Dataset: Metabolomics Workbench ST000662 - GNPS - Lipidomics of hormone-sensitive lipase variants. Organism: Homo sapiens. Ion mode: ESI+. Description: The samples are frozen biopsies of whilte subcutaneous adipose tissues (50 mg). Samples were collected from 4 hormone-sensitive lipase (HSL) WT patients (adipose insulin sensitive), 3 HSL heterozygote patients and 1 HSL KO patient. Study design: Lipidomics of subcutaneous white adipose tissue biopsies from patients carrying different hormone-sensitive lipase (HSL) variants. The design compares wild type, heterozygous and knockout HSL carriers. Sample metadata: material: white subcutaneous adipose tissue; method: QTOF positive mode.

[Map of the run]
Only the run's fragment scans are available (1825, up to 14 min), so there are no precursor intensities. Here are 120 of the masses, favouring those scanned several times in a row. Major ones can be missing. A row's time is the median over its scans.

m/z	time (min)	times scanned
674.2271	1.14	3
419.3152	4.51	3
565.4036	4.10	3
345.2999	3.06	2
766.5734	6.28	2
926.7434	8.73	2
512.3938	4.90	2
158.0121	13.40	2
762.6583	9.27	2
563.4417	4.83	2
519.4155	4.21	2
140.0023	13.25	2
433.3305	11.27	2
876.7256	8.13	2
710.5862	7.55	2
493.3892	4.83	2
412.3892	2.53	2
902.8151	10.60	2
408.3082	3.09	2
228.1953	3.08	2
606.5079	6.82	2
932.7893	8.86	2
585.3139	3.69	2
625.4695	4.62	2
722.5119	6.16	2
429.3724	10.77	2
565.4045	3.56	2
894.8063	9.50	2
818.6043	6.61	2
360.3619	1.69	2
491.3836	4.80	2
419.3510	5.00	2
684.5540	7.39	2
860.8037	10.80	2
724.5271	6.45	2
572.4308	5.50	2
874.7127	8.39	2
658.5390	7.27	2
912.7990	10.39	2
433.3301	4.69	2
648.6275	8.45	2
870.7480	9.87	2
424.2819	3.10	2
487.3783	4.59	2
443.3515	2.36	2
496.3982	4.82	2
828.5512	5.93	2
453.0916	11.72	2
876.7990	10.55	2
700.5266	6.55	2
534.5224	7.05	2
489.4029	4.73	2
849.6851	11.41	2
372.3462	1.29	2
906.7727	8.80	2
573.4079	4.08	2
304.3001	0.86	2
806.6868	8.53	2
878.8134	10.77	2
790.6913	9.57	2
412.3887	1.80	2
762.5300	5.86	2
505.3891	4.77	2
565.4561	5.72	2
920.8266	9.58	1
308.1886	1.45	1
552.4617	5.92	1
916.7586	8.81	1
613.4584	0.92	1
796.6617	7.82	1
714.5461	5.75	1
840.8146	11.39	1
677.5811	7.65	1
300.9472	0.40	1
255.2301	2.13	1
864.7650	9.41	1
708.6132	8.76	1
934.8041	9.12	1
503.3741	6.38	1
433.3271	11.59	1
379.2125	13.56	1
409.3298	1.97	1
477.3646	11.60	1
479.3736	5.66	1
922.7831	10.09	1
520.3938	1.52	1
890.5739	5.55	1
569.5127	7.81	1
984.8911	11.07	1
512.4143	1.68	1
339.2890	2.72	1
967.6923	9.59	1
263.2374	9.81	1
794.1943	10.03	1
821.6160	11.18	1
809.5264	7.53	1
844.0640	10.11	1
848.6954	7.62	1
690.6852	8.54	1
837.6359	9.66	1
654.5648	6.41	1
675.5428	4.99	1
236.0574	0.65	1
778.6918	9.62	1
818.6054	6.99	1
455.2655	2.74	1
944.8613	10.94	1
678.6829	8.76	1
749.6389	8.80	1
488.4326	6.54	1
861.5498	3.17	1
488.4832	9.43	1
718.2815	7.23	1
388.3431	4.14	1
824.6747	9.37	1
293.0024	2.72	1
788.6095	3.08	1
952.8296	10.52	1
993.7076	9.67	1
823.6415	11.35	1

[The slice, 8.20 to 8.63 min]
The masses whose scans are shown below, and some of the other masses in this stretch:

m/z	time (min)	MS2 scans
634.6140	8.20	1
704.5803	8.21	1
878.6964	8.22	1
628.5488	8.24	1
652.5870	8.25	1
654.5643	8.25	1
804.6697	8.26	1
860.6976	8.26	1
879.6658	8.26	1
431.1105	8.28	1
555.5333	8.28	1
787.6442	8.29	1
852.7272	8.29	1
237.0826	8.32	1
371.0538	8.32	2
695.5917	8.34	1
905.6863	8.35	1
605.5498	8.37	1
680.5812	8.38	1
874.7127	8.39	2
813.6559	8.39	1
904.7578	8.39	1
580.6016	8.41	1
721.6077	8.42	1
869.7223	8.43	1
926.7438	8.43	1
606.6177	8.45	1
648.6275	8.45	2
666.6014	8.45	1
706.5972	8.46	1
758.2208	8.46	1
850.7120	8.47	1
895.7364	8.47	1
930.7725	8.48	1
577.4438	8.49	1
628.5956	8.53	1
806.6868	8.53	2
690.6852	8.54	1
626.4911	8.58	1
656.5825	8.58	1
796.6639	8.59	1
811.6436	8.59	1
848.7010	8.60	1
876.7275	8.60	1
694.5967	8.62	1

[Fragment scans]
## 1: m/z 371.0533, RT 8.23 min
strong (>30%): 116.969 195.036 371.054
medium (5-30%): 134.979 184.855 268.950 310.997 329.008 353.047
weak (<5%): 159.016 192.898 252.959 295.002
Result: Likely metal adduct ion. Estimated probability 0.78.

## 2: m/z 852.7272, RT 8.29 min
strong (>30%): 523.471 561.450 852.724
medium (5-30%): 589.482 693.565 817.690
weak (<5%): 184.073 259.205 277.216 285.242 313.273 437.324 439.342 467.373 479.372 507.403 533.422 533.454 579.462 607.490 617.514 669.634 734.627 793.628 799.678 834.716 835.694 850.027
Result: Best ion formula, uncertain: C51H98NO8+. Estimated probability 0.87.
Assigned peaks:
- 277.216 C18H29O2+
- 439.342 C26H47O5+
- 467.373 C28H51O5+
- 479.372 C29H51O5+
- 523.471 C33H63O4+
- 693.565 C42H77O7+
- 799.678 C51H91O6+ (2 H2O + NH3 lost)
- 817.690 C51H93O7+ (H2O + NH3 lost)
- 834.716 C51H96NO7+ (H2O lost)
- 852.724 precursor

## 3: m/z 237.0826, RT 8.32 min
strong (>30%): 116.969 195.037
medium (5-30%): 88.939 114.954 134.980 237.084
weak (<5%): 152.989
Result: Likely inorganic or metal-containing ion. Estimated probability 0.93.

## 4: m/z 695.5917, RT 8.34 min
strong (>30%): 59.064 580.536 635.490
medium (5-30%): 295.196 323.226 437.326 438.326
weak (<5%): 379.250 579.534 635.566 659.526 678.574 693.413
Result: Best ion formula, uncertain: C41H79N2O6+. This ion alone may not settle the call. Estimated probability 0.60.
Assigned peaks:
- 323.226 C22H29NO+•
- 437.326 C26H45O5+
- 580.536 C39H68N2O+•

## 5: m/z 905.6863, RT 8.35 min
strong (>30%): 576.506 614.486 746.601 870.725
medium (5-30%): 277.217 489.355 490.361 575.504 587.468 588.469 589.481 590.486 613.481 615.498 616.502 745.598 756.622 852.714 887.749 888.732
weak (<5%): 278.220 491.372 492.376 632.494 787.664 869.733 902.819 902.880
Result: Best ion formula, uncertain: C55H94NaO8+. Estimated probability 0.88. Class: Glycerolipids. This ion alone may not settle the call.
Assigned peaks:
- 277.217 C18H29O2+
- 614.486 C37H67NaO5+•

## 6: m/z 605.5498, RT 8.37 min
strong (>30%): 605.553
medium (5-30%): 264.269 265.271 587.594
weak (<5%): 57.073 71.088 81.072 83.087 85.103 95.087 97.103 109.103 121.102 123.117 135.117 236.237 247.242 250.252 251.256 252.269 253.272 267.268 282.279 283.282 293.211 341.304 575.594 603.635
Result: Best ion formula, uncertain: C39H73O4+. This scan alone may not settle the call.

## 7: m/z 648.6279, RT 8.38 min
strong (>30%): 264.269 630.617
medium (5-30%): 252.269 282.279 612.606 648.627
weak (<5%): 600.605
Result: ceramide; Cer 18:1;O2/24:1; C42H81NO3; [M+H]+. Double-bond positions are not determined.
Assigned peaks:
- 252.269 C17H34N+
- 264.269 C18H34N+
- 282.279 C18H36NO+
- 600.605 C41H78NO+ (CH4O2 lost)
- 612.606 C42H78NO+ (2 H2O lost)
- 630.617 C42H80NO2+ (H2O lost)
- 648.627 precursor

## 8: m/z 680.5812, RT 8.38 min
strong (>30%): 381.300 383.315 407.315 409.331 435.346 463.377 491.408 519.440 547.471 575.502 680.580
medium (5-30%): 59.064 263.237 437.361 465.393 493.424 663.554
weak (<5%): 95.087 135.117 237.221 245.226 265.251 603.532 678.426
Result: Level 3: TG 38:2 | C41H74O6 | [M+NH4]+. Only the total of carbons and double bonds is known.
Assigned peaks:
- 263.237 C18H31O+
- 381.300 C23H41O4+
- 383.315 C23H43O4+
- 407.315 C25H43O4+
- 409.331 C25H45O4+
- 435.346 C27H47O4+
- 437.361 C27H49O4+
- 463.377 C29H51O4+
- 465.393 C29H53O4+
- 491.408 C31H55O4+
- 493.424 C31H57O4+
- 519.440 C33H59O4+
- 547.471 C35H63O4+
- 575.502 C37H67O4+
- 663.554 C41H75O6+ (NH3 lost)
- 680.580 precursor

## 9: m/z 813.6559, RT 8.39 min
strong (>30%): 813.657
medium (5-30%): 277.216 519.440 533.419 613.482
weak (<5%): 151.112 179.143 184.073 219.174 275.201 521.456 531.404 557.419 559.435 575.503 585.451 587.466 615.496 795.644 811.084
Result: Best ion formula, uncertain: C49H90NaO7+.
Assigned peaks:
- 275.201 C18H27O2+
- 557.419 C33H58NaO5+
- 585.451 C35H62NaO5+
- 613.482 C37H66NaO5+
- 813.657 precursor

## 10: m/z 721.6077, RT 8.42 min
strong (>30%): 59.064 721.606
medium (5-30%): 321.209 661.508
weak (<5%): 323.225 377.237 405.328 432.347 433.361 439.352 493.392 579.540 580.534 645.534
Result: Ion formula C43H81N2O6+; adduct and structure open. This ion alone may not settle the call.

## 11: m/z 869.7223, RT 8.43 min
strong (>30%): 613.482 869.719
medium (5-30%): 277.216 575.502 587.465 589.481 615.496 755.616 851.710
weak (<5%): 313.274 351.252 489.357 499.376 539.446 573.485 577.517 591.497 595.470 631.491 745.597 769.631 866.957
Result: Best ion formula, uncertain: C55H97O7+.
Assigned peaks:
- 277.216 C18H29O2+
- 575.502 C37H67O4+
- 587.465 C37H63O5+
- 589.481 C37H65O5+
- 595.470 C39H63O4+
- 613.482 C39H65O5+
- 615.496 C39H67O5+
- 745.597 C46H81O7+
- 755.616 C48H83O6+
- 851.710 C55H95O6+ (H2O lost)
- 869.719 precursor

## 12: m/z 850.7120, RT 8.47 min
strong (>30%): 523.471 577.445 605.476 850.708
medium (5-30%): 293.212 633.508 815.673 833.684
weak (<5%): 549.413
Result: Best ion formula, uncertain: C51H96NO8+.
Assigned peaks:
- 293.212 C18H29O3+
- 523.471 C33H63O4+
- 549.413 C33H57O6+
- 577.445 C35H61O6+
- 605.476 C37H65O6+
- 633.508 C39H69O6+
- 815.673 C51H91O7+ (H2O + NH3 lost)
- 833.684 C51H93O8+ (NH3 lost)
- 850.708 precursor

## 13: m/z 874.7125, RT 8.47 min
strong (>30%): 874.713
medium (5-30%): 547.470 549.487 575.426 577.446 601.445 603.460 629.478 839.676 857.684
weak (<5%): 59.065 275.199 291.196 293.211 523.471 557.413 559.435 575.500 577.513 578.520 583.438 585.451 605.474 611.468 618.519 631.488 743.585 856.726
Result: Best ion formula, uncertain: C53H96NO8+.
Assigned peaks:
- 275.199 C18H27O2+
- 291.196 C18H27O3+
- 293.211 C18H29O3+
- 523.471 C33H63O4+
- 547.470 C35H63O4+
- 549.487 C35H65O4+
- 559.435 C35H59O5+
- 577.446 C35H61O6+
- 585.451 C37H61O5+
- 601.445 C37H61O6+
- 603.460 C37H63O6+
- 629.478 C39H65O6+
- 743.585 C46H79O7+
- 839.676 C53H91O7+ (H2O + NH3 lost)
- 857.684 C53H93O8+ (NH3 lost)
- 874.713 precursor

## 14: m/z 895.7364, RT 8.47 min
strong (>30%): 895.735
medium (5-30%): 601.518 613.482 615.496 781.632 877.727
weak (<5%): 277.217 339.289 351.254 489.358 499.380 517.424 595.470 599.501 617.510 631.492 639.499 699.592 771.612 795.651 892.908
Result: Best ion formula, uncertain: C57H99O7+.
Assigned peaks:
- 277.217 C18H29O2+
- 595.470 C39H63O4+
- 601.518 C39H69O4+
- 613.482 C39H65O5+
- 615.496 C39H67O5+
- 771.612 C48H83O7+
- 781.632 C50H85O6+
- 877.727 C57H97O6+ (H2O lost)
- 895.735 precursor

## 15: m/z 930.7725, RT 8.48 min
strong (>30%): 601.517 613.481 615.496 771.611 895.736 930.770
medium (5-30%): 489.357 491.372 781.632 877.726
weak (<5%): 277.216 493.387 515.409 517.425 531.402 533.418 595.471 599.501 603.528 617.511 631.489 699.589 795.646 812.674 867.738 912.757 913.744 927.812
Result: Likely formula C57H100O8 ([M+NH4]+, ion C57H104NO8+). Estimated probability 0.94.
Assigned peaks:
- 277.216 C18H29O2+
- 489.357 C30H49O5+
- 491.372 C30H51O5+
- 531.402 C33H55O5+
- 601.517 C39H69O4+
- 613.481 C39H65O5+
- 615.496 C39H67O5+
- 771.611 C48H83O7+
- 877.726 C57H97O6+ (2 H2O + NH3 lost)
- 895.736 C57H99O7+ (H2O + NH3 lost)
- 930.770 precursor

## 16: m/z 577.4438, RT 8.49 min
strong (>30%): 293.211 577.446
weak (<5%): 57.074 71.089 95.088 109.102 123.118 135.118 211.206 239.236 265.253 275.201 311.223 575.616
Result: Ranked ion formulas (unconfirmed): C35H61O6+ 0.41.

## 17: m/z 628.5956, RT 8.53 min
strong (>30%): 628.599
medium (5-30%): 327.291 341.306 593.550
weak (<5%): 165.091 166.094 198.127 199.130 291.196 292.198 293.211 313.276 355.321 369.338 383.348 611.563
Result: Best ion formula, uncertain: C40H79NNaO2+. This ion alone may not settle the call.

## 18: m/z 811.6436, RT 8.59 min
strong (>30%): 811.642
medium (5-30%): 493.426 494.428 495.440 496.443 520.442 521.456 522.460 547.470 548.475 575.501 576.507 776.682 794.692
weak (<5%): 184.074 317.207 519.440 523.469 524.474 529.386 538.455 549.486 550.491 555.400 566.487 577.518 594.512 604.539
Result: Best ion formula, uncertain: C49H88NaO7+.
Assigned peaks:
- 523.469 C31H64NaO4+
- 555.400 C33H56NaO5+
- 811.642 precursor

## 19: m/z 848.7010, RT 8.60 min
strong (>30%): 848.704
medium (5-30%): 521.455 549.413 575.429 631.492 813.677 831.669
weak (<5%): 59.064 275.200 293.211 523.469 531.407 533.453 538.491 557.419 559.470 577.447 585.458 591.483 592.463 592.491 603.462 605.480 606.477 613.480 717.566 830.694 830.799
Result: Ion formula C51H94NO8+; adduct and structure open. Estimated probability 0.95. Class: Glycerolipids.
Assigned peaks:
- 275.200 C18H27O2+
- 293.211 C18H29O3+
- 521.455 C33H61O4+
- 523.469 C33H63O4+
- 531.407 C33H55O5+
- 549.413 C33H57O6+
- 559.470 C36H63O4+
- 575.429 C35H59O6+
- 577.447 C35H61O6+
- 591.483 C33H67O8+
- 603.462 C37H63O6+
- 605.480 C37H65O6+
- 606.477 C36H64NO6+
- 631.492 C39H67O6+
- 717.566 C44H77O7+
- 830.694 C51H92NO7+ (H2O lost)
- 831.669 C51H91O8+ (NH3 lost)
- 848.704 precursor

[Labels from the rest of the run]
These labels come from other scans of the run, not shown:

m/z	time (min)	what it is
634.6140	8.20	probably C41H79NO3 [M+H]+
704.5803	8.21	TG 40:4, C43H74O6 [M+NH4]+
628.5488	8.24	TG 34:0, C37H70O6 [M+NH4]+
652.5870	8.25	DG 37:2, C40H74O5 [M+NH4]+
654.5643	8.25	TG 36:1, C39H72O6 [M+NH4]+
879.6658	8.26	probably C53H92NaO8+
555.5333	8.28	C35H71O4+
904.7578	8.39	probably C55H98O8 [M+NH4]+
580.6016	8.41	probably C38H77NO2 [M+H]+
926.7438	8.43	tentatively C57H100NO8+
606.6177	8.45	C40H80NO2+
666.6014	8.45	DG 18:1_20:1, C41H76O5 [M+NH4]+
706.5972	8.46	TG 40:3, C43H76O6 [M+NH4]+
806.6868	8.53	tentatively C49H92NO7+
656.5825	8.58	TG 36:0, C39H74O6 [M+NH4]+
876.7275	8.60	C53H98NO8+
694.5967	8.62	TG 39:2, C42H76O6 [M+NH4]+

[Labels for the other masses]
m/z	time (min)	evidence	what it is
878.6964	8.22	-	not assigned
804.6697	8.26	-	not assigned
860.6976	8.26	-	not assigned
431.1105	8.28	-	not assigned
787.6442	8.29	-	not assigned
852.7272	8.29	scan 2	tentatively C51H98NO8+
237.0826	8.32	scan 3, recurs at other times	probably an inorganic or metal-containing ion (perhaps background, or a peak's tail)
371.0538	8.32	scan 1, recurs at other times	probably a metal adduct ion (perhaps background, or a peak's tail)
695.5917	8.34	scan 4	tentatively C41H79N2O6+
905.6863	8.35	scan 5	tentatively C55H94NaO8+
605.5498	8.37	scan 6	tentatively C39H73O4+
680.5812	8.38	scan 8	TG 38:2, C41H74O6 [M+NH4]+
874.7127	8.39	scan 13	tentatively C53H96NO8+
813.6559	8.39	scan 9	tentatively C49H90NaO7+
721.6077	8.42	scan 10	probably C43H81N2O6+
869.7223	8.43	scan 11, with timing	probably [M+H-H2O]+ of the molecule that gives 904.7578 (C55H98O8)
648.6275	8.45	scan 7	Cer 18:1;O2/24:1, C42H81NO3 [M+H]+
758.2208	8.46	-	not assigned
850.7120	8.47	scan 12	tentatively C51H96NO8+
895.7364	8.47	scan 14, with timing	probably [M+H-H2O]+ of the molecule that gives 930.7725 (C57H100O8)
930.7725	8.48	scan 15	probably C57H100O8 [M+NH4]+
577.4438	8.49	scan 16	not assigned
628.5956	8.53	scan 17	tentatively C40H79NNaO2+
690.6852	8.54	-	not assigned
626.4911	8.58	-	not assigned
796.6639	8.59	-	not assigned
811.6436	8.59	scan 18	tentatively C49H88NaO7+
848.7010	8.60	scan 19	C51H94NO8+

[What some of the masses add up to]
- At 8.39 min, 2 masses probably come from one molecule, C55H98O8: 904.7578 [M+NH4]+ and 869.7223 [M+H-H2O]+.
- At 8.48 min, 2 masses probably come from one molecule, C57H100O8: 930.7725 [M+NH4]+ and 895.7364 [M+H-H2O]+.